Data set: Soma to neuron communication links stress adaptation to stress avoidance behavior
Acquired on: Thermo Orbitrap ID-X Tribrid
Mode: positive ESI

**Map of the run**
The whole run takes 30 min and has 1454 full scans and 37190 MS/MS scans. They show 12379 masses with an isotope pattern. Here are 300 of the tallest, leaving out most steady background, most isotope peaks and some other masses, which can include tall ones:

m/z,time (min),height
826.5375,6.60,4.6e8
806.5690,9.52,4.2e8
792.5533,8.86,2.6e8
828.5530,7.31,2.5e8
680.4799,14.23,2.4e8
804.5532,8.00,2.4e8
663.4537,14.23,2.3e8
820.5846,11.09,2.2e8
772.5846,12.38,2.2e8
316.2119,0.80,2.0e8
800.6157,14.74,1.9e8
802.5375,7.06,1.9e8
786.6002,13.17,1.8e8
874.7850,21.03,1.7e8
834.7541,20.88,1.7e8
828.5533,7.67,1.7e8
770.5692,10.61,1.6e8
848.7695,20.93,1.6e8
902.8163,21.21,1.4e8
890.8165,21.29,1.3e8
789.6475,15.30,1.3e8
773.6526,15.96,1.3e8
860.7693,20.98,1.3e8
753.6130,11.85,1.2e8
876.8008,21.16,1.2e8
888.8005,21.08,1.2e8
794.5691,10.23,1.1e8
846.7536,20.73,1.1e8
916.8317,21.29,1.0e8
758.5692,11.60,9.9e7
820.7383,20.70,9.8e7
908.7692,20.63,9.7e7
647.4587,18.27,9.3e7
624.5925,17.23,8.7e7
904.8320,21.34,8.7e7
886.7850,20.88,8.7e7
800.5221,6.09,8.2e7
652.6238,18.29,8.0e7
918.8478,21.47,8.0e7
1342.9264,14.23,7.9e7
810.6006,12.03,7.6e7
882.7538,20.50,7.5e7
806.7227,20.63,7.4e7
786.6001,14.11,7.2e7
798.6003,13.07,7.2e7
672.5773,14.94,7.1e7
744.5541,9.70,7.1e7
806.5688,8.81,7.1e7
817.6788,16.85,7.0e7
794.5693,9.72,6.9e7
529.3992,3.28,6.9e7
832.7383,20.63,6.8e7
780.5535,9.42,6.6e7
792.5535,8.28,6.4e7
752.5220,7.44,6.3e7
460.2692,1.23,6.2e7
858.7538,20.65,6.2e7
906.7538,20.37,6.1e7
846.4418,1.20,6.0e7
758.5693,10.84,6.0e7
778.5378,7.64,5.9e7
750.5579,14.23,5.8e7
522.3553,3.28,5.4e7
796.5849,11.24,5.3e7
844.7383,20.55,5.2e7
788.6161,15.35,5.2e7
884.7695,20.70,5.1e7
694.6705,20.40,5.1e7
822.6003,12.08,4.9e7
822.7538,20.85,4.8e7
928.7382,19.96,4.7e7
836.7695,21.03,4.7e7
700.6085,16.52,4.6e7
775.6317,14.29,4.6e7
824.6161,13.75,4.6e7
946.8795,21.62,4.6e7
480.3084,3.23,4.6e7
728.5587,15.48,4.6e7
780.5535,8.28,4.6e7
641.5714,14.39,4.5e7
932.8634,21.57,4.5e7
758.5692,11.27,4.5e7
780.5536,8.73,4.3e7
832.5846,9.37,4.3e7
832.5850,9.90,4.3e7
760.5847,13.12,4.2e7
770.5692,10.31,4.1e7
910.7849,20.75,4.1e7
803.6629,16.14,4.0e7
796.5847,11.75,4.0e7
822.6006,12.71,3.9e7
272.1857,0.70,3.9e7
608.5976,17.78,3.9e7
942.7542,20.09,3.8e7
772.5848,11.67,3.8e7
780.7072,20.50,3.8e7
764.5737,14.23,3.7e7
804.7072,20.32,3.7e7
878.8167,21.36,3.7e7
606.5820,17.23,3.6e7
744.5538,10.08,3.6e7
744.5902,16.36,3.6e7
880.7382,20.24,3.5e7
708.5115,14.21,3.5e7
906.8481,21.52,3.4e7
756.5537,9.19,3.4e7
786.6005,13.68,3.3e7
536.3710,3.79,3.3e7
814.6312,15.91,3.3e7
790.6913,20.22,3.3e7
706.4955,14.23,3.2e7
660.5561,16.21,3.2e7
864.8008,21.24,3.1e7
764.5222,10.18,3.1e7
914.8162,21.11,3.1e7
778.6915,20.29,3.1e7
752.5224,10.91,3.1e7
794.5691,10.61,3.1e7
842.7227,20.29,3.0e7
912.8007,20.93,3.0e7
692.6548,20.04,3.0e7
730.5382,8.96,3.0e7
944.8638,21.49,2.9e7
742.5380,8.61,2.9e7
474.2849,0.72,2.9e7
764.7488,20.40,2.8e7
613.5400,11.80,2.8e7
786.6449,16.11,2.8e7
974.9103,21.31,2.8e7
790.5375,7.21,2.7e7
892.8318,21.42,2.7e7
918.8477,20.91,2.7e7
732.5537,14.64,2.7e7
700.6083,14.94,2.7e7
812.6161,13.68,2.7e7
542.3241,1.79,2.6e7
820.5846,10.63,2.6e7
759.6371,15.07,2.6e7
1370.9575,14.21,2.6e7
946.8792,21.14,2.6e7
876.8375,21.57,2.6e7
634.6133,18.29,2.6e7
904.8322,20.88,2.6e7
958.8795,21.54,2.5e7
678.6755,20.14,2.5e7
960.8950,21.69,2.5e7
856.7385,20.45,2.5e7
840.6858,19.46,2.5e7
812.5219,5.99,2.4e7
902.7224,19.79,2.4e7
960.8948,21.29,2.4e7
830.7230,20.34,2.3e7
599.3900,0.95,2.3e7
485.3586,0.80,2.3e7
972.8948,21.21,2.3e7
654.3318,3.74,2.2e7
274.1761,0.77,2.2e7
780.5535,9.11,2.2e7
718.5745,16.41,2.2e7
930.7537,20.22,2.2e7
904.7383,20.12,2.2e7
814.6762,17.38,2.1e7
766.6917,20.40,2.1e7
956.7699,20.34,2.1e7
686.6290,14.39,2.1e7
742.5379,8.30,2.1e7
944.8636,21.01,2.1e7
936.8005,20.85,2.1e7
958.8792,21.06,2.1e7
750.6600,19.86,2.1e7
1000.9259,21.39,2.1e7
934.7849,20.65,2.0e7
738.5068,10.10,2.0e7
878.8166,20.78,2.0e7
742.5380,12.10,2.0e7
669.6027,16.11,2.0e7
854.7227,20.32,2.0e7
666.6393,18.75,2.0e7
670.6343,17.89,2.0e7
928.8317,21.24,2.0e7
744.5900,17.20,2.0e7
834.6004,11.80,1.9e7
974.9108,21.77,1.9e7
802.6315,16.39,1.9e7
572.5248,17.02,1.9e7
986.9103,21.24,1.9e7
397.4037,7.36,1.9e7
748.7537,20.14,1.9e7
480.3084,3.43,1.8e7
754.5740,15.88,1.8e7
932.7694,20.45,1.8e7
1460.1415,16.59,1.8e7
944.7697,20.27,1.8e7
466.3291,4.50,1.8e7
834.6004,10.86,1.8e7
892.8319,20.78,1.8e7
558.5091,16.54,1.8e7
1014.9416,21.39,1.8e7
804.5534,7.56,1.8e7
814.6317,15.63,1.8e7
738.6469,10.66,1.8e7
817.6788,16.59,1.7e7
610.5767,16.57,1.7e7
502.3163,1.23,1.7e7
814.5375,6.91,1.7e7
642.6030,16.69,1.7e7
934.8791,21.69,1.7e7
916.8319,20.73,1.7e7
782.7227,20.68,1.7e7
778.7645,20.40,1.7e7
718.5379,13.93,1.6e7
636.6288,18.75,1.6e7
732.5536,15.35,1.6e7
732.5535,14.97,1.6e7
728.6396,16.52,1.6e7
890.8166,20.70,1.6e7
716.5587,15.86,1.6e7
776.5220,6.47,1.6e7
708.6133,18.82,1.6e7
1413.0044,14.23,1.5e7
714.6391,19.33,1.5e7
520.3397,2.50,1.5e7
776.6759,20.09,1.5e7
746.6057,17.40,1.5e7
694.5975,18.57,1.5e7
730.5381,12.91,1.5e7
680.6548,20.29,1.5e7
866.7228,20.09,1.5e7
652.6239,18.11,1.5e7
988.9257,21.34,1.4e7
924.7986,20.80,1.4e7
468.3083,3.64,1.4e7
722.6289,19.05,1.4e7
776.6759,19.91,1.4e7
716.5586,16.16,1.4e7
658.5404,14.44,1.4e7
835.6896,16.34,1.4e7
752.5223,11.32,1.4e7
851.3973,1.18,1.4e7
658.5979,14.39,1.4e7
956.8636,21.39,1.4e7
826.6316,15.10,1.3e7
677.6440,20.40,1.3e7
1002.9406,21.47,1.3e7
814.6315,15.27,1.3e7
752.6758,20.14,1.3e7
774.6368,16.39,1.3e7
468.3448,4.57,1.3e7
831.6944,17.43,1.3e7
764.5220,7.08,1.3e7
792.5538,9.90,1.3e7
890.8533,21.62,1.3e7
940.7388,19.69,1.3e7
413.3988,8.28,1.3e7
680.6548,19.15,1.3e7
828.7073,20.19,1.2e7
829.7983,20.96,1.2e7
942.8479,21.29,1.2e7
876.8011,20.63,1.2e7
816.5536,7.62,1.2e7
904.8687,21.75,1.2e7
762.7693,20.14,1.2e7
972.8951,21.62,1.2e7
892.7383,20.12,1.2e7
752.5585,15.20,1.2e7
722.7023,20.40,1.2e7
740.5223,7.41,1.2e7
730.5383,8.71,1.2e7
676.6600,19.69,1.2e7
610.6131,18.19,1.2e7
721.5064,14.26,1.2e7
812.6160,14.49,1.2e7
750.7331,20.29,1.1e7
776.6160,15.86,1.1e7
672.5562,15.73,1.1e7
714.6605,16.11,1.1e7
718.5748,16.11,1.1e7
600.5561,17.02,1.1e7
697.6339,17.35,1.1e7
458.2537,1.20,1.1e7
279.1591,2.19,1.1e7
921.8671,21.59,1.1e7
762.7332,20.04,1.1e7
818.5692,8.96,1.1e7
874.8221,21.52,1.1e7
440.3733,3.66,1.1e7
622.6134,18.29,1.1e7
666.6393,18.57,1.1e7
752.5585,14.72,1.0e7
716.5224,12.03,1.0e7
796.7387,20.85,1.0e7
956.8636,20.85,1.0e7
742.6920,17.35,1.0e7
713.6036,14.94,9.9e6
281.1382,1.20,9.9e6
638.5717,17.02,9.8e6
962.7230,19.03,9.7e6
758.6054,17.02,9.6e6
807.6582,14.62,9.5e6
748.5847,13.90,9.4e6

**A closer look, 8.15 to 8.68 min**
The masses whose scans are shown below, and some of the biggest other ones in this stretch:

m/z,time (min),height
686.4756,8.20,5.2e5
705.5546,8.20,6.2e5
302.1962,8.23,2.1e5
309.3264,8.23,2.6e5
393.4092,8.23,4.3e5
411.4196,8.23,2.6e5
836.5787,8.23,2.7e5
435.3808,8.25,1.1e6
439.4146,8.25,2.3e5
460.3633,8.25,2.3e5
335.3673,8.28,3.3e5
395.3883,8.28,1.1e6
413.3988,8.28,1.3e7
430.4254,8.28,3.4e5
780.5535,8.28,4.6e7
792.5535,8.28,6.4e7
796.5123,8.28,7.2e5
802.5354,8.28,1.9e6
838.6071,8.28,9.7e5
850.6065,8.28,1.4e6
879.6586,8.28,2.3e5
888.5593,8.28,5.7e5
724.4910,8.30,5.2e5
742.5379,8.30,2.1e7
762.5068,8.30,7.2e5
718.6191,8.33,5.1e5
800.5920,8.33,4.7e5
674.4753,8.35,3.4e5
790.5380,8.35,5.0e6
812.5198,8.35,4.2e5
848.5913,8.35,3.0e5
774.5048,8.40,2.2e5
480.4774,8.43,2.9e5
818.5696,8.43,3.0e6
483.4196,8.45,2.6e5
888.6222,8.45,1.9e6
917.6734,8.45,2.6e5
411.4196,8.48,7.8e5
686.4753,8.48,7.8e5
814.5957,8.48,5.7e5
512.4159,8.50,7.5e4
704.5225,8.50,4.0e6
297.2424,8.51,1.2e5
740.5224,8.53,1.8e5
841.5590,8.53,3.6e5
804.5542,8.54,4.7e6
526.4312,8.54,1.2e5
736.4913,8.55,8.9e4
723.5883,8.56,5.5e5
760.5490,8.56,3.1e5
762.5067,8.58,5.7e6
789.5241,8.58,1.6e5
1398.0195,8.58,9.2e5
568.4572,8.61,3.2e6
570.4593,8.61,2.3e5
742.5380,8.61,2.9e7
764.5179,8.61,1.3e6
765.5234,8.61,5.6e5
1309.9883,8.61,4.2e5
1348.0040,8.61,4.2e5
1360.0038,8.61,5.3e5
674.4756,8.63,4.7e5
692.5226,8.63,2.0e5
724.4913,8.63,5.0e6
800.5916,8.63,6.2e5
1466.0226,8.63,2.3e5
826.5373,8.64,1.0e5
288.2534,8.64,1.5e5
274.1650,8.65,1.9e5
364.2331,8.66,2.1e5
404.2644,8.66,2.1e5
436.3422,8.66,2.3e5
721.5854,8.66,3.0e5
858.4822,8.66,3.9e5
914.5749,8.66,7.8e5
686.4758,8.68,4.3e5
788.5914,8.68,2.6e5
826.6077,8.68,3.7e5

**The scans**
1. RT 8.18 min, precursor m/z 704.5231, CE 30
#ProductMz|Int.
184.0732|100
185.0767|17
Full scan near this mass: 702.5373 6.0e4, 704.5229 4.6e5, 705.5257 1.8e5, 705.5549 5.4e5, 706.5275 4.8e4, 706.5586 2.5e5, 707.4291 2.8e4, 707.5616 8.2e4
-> [M+H]+ of PC 30:1, C38H74NO8P (rule-based lipid annotation).
Annotated peaks:
- 184.0732 C5H15NO4P+

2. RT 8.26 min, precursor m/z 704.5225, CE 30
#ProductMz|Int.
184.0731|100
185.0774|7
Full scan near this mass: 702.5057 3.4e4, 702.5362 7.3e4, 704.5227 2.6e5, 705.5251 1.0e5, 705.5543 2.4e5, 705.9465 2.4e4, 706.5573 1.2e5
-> Lipid PC 30:1 (C38H74NO8P, [M+H]+); chains and positions are not fixed.
Annotated peaks:
- 184.0731 C5H15NO4P+

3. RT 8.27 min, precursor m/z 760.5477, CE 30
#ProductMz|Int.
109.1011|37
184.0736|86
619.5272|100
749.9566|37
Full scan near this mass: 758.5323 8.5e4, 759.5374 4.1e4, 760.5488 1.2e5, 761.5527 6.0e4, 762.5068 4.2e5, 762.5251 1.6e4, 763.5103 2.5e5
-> Ion formula C41H79NO9P+; adduct and structure open.
Annotated peaks:
- 619.5272 C39H71O5+ (C2H8NO4P lost)
- 184.0736 C5H15NO4P+
- 109.1011 C8H13+

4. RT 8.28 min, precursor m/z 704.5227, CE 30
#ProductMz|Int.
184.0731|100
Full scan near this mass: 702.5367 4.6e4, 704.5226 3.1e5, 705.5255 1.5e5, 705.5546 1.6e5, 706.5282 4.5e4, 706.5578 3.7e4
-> phosphatidylcholine; PC 30:1; C38H74NO8P; [M+H]+.
Annotated peaks:
- 184.0731 C5H15NO4P+

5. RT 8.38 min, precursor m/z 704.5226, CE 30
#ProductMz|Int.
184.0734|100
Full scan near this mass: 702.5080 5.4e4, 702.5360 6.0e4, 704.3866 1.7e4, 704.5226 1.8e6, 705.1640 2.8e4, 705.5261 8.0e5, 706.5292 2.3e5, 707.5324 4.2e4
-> C38H75NO8P+; most likely C38H74NO8P as [M+H]+. No structure assigned.
Annotated peaks:
- 184.0734 C5H15NO4P+

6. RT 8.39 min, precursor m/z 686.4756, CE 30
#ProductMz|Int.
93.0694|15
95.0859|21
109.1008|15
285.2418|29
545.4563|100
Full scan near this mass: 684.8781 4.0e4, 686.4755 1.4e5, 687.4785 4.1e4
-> PE 32:3, C37H68NO8P, [M+H]+; phosphatidylethanolamine by its class-specific fragments.
Annotated peaks:
- 545.4563 C35H61O4+ (C2H8NO4P lost)
- 285.2418 C17H33O3+
- 109.1008 C8H13+
- 95.0859 C7H11+
- 93.0694 C7H9+

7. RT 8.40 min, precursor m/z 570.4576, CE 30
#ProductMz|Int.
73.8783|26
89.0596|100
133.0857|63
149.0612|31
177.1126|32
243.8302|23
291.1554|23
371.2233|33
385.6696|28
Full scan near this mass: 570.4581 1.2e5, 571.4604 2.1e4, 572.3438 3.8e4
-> C29H64NO9+; most likely C29H60O9 as [M+NH4]+. No structure assigned. A better scan would help confirm this.
Annotated peaks:
- 177.1126 C8H17O4+
- 133.0857 C6H13O3+
- 89.0596 C4H9O2+
Structure candidates for C29H60O9 [M+NH4]+, most likely first:
- CCCCCCCCCCCCCOCCOCCOCCOCCOCCOCCOCCOCCO: 29%
- CC(C)CCCCCCCCCCOCCOCCOCCOCCOCCOCCOCCOCCO: 4%
- CCCCCCCCCCCCOCC(C)OCCOCCOCCOCCOCCOCCOCCO: 3%
- not listed: 64%

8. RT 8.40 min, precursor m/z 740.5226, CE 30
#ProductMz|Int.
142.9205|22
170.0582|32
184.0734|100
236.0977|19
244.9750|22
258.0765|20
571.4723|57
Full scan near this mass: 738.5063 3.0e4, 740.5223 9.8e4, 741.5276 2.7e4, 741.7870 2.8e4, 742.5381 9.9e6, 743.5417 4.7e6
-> Ion formula C41H75NO8P+; adduct and structure open.
Annotated peaks:
- 571.4723 C37H63O4+ (C4H12NO4P lost)
- 258.0765 C14H12NO4+
- 184.0734 C5H15NO4P+
- 170.0582 C4H13NO4P+

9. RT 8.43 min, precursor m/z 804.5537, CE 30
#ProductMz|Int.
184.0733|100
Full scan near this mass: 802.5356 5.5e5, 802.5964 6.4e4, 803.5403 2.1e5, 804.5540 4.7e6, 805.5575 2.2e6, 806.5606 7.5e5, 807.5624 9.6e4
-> Lipid PC 38:7 (C46H78NO8P, [M+H]+); chains and positions are not fixed.
Annotated peaks:
- 184.0733 C5H15NO4P+

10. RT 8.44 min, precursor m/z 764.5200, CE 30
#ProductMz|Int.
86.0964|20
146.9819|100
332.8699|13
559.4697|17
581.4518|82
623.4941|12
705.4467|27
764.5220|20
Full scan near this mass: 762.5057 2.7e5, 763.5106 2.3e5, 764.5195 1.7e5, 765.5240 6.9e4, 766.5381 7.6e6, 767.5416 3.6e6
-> C41H76NNaO8P+; most likely C41H76NO8P as [M+Na]+. No structure assigned. Class: Glycerophospholipids.
Annotated peaks:
- 764.5220 precursor
- 705.4467 C38H67NaO8P+ (C3H9N lost)
- 146.9819 C2H5NaO4P+
- 86.0964 C5H12N+

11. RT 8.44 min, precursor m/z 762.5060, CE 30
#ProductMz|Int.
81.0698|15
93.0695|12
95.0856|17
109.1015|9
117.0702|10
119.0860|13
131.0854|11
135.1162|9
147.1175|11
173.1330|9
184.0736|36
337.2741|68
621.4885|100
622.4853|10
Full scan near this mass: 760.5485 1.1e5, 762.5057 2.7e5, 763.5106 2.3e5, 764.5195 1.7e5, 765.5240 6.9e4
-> Ion formula C43H73NO8P+; adduct and structure open.
Annotated peaks:
- 621.4885 C41H65O4+ (C2H8NO4P lost)
- 337.2741 C21H37O3+
- 184.0736 C5H15NO4P+
- 173.1330 C13H17+
- 147.1175 C11H15+
- 135.1162 C10H15+
- 131.0854 C10H11+
- 119.0860 C9H11+
- 117.0702 C9H9+
- 109.1015 C8H13+
- 95.0856 C7H11+
- 93.0695 C7H9+
- 81.0698 C6H9+

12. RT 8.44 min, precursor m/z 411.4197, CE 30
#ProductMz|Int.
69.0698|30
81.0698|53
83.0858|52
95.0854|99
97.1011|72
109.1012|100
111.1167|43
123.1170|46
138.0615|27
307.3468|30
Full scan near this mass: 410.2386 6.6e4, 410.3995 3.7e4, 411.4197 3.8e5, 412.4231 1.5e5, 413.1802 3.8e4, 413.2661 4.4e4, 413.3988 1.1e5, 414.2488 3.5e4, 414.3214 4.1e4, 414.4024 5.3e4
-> C27H55O2+; most likely C27H54O2 as [M+H]+. No structure assigned.
Annotated peaks:
- 123.1170 C9H15+
- 111.1167 C8H15+
- 109.1012 C8H13+
- 97.1011 C7H13+
- 95.0854 C7H11+
- 83.0858 C6H11+
- 81.0698 C6H9+
- 69.0698 C5H9+

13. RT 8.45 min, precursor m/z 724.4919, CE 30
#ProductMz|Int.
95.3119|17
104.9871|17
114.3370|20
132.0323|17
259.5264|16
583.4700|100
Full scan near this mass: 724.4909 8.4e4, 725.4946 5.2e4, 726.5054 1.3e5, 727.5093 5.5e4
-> Best ion formula, uncertain: C40H71NO8P+. Class: Glycerophospholipids.
Annotated peaks:
- 583.4700 C38H63O4+ (C2H8NO4P lost)

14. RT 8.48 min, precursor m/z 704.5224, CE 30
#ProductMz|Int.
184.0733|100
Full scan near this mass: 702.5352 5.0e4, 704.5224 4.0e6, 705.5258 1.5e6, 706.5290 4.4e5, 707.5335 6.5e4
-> Lipid PC 30:1 (C38H74NO8P, [M+H]+); chains and positions are not fixed.
Annotated peaks:
- 184.0733 C5H15NO4P+

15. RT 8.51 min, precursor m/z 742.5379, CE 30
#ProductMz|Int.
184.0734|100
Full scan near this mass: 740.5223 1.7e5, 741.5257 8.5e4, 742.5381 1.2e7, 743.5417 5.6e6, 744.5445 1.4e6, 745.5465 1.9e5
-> C41H77NO8P+; most likely C41H76NO8P as [M+H]+. No structure assigned.
Annotated peaks:
- 184.0734 C5H15NO4P+

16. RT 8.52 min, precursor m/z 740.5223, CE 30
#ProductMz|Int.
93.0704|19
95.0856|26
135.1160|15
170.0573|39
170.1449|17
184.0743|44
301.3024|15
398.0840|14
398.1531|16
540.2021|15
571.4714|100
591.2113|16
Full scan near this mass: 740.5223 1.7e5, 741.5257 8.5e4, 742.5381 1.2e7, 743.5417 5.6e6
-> Ion formula C41H75NO8P+; adduct and structure open. Class: Glycerophospholipids.
Annotated peaks:
- 571.4714 C37H63O4+ (C4H12NO4P lost)
- 170.0573 C4H13NO4P+
- 135.1160 C10H15+
- 95.0856 C7H11+
- 93.0704 C7H9+

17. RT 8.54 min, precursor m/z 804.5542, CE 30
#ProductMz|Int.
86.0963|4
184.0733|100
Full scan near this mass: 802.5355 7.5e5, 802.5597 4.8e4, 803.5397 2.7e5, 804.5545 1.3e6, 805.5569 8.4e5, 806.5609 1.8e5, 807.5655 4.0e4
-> [M+H]+ of PC 38:7, C46H78NO8P (rule-based lipid annotation).
Annotated peaks:
- 184.0733 C5H15NO4P+
- 86.0963 C5H12N+

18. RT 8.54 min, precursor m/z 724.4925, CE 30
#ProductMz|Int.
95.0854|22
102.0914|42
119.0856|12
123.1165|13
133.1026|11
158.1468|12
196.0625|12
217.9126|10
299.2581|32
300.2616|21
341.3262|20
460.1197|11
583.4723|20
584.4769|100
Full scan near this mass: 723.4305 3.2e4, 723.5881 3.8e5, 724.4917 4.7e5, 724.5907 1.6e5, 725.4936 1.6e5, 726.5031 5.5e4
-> Best ion formula, uncertain: C40H71NO8P+. A better scan would help confirm this.

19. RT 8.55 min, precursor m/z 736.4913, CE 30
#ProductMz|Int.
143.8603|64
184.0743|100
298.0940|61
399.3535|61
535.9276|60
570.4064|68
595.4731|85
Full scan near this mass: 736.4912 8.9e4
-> Best ion formula, uncertain: C41H71NO8P+. A better scan would help confirm this.

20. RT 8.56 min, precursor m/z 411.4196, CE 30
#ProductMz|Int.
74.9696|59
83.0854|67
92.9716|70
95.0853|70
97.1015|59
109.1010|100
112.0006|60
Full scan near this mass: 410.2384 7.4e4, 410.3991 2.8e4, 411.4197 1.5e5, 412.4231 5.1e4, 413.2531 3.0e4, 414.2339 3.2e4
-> Best ion formula, uncertain: C27H55O2+.
Annotated peaks:
- 109.1010 C8H13+
- 97.1015 C7H13+
- 95.0853 C7H11+
- 83.0854 C6H11+

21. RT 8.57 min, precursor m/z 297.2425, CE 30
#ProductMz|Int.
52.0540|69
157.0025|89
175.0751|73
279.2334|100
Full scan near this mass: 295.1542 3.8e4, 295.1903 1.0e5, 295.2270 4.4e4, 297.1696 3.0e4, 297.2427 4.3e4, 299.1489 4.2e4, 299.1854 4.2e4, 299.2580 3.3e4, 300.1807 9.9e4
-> Best ion formula, uncertain: C18H33O3+. A better scan would help confirm this. Much of the strong signal is not assigned to this ion.

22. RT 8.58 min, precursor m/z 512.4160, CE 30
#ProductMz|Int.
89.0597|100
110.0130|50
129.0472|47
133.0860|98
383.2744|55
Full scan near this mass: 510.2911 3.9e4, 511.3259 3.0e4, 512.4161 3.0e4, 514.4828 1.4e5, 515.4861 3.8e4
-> C26H58NO8+; most likely C26H54O8 as [M+NH4]+. No structure assigned.
Annotated peaks:
- 133.0860 C6H13O3+
- 89.0597 C4H9O2+
Structure candidates for C26H54O8 [M+NH4]+, most likely first:
- Dodecylheptaglycol, CCCCCCCCCCCCOCCOCCOCCOCCOCCOCCOCCO: 29%
- CCCCCCOCCOCCOCCOCCOCCOCCOCCOCCCCCC: 9%
- CCCCCCCOCCOCCOCCOCCOCCOCCOCCOCCCCC: 7%
- not listed: 55%

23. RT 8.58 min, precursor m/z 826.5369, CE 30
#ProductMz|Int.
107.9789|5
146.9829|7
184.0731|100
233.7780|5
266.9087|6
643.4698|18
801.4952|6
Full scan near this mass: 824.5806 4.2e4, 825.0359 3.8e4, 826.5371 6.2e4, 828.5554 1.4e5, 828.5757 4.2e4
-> Lipid PC 40:10 (C48H76NO8P, [M+H]+); chains and positions are not fixed. A better scan would help confirm this.
Annotated peaks:
- 184.0731 C5H15NO4P+

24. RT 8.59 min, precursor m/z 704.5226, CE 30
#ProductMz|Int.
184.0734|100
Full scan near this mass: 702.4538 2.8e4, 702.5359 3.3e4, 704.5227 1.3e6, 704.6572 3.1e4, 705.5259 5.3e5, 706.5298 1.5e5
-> C38H75NO8P+; most likely C38H74NO8P as [M+H]+. No structure assigned.
Annotated peaks:
- 184.0734 C5H15NO4P+

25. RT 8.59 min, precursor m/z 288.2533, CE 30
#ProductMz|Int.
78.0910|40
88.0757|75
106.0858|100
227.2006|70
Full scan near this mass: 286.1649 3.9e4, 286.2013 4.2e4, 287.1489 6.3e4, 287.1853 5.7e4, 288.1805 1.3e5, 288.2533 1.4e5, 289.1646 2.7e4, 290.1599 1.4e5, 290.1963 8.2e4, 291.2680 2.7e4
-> [M+H]+ of C16H33NO3: Lauryl diethanolamide, CCCCCCCCCCCC(=O)N(CCO)CCO, or an isomer much like it.
Annotated peaks:
- 227.2006 C14H27O2+ (C2H7NO lost)
- 106.0858 C4H12NO2+ (C12H22O lost)
- 88.0757 C4H10NO+
Structure candidates for C16H33NO3 [M+H]+, most likely first:
- Lauryl diethanolamide, CCCCCCCCCCCC(=O)N(CCO)CCO: 16%
- not listed: 84%

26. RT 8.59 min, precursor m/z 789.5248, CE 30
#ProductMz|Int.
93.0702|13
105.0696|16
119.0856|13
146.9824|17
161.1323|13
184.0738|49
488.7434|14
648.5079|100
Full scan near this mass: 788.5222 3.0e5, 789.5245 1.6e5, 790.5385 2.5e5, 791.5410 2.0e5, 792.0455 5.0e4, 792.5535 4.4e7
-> Best ion formula, uncertain: C45H75NO8P+. The selected precursor is its M+1 isotope peak.

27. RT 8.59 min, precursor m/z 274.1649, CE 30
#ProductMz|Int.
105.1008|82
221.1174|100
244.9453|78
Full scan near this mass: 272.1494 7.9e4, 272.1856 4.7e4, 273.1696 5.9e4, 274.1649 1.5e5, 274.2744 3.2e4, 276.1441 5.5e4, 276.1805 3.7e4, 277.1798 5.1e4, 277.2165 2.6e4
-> Ion formula C13H24NO5+; adduct and structure open. A better scan would help confirm this.

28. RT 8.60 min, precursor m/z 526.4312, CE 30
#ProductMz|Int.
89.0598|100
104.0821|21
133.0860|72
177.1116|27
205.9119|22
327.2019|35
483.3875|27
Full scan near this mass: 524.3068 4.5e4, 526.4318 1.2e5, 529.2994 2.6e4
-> C27H60NO8+; most likely C27H56O8 as [M+NH4]+. No structure assigned.
Structure candidates for C27H56O8 [M+NH4]+, most likely first:
- CCCCCCCCCCCCCOCCOCCOCCOCCOCCOCCOCCO: 19%
- CCCCCCCCCCCC(C)OCCOCCOCCOCCOCCOCCOCCO (in silico): 10%
- not listed: 71%

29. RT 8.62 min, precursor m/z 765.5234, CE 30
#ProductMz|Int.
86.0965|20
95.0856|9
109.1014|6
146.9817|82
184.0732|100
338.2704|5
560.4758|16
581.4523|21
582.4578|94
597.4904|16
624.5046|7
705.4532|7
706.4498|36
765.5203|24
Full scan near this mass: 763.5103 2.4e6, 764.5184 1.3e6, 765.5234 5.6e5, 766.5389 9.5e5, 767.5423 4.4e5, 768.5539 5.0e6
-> Best ion formula, uncertain: C41H76NNaO8P+. The selected precursor is its M+1 isotope peak.

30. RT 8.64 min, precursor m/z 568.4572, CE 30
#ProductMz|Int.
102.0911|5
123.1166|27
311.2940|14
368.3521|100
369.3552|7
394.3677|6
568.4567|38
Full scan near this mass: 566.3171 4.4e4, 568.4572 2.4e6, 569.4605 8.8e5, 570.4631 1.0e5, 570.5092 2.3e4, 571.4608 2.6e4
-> Best ion formula, uncertain: C33H62NO6+.
Annotated peaks:
- 568.4567 precursor
- 394.3677 C25H48NO2+ (C8H14O4 lost)
- 368.3521 C23H46NO2+
- 311.2940 C20H39O2+
- 123.1166 C9H15+
- 102.0911 C5H12NO+

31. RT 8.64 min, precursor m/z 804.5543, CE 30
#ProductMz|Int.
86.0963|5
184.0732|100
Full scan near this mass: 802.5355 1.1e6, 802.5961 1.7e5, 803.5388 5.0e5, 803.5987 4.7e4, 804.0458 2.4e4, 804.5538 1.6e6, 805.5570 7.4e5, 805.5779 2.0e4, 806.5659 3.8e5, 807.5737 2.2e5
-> Lipid PC 38:7 (C46H78NO8P, [M+H]+); chains and positions are not fixed.
Annotated peaks:
- 184.0732 C5H15NO4P+
- 86.0963 C5H12N+

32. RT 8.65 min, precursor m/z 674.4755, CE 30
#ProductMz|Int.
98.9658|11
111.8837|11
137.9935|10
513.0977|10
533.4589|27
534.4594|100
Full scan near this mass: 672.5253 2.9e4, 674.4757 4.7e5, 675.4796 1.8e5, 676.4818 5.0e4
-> Ion formula C36H69NO8P+; adduct and structure open. A better scan would help confirm this.

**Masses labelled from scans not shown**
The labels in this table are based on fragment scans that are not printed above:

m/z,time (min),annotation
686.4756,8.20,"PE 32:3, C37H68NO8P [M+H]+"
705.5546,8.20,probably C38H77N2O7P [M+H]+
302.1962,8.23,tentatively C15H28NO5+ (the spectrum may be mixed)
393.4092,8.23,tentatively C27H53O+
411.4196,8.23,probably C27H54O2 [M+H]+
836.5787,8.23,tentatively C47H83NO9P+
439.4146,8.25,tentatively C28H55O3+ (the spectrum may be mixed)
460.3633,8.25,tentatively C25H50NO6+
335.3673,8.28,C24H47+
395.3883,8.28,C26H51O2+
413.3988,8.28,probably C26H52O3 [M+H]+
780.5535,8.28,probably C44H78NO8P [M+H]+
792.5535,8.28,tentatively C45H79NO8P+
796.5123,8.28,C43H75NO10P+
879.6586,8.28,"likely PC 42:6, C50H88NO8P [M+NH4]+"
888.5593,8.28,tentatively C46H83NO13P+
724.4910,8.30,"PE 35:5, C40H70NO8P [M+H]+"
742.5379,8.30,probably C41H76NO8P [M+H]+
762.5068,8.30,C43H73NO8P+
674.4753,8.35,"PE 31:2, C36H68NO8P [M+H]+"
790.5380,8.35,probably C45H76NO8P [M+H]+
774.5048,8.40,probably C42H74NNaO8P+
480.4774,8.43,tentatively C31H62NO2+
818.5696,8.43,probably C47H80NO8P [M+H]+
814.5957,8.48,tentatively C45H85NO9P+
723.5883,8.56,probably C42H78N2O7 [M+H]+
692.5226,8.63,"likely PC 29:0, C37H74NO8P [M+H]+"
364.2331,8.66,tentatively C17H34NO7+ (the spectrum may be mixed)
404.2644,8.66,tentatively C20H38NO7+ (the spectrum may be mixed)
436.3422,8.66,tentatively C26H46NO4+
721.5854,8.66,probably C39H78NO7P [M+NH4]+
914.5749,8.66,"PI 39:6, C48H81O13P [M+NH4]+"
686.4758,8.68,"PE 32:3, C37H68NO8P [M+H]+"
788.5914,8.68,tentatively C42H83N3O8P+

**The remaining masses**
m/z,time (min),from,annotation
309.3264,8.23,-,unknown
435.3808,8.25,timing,probably [M+Na]+ of the molecule that gives 413.3988 (C26H52O3)
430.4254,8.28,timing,probably [M+NH4]+ of the molecule that gives 413.3988 (C26H52O3)
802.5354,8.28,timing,probably [M+Na]+ of the molecule that gives 780.5535 (C44H78NO8P)
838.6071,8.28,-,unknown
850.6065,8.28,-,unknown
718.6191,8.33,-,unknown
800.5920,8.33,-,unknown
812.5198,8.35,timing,probably [M+Na]+ of the molecule that gives 790.5380 (C45H76NO8P)
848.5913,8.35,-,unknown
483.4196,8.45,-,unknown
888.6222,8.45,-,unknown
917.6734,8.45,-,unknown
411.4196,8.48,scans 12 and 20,probably C27H54O2 [M+H]+
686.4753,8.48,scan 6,"PE 32:3, C37H68NO8P [M+H]+"
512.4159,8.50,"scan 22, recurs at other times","probably C26H54O8 [M+NH4]+ (perhaps background, or a peak's tail)"
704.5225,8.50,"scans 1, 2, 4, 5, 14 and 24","PC 30:1, C38H74NO8P [M+H]+"
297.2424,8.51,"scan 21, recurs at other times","tentatively C18H33O3+ (the spectrum may be mixed) (perhaps background, or a peak's tail)"
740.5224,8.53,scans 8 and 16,C41H75NO8P+
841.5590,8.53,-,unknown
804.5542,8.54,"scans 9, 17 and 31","PC 38:7, C46H78NO8P [M+H]+"
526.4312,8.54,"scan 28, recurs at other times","probably C27H56O8 [M+NH4]+ (perhaps background, or a peak's tail)"
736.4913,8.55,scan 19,tentatively C41H71NO8P+
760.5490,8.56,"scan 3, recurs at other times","C41H79NO9P+ (perhaps background, or a peak's tail)"
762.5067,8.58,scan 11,C43H73NO8P+
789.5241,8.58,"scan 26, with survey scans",probably an isotope peak of 788.5219
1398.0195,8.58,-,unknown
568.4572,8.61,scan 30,tentatively C33H62NO6+
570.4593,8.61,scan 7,probably C29H60O9 [M+NH4]+
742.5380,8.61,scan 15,probably C41H76NO8P [M+H]+
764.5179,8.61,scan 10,probably C41H76NO8P [M+Na]+
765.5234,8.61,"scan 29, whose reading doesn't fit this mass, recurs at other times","unknown (perhaps background, or a peak's tail)"
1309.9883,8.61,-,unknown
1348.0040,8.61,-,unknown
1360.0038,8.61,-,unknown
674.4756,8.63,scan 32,probably C36H69NO8P+
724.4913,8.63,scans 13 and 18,tentatively C40H71NO8P+
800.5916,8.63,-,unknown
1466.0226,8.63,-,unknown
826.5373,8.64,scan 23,"likely PC 40:10, C48H76NO8P [M+H]+"
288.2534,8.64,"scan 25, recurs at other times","Lauryl diethanolamide or an isomer, C16H33NO3 [M+H]+, usually a lab contaminant (perhaps background, or a peak's tail)"
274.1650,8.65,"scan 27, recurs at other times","probably C13H24NO5+ (perhaps background, or a peak's tail)"
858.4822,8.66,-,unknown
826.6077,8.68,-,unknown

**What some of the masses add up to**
- At 8.28 min, 2 masses probably come from one molecule, C44H78NO8P: 780.5535 [M+H]+ and 802.5354 [M+Na]+.
- At 8.28 min, 3 masses probably come from one molecule, C26H52O3: 413.3988 [M+H]+, 435.3808 [M+Na]+ and 430.4254 [M+NH4]+.
- At 8.35 min, 2 masses probably come from one molecule, C45H76NO8P: 790.5380 [M+H]+ and 812.5198 [M+Na]+.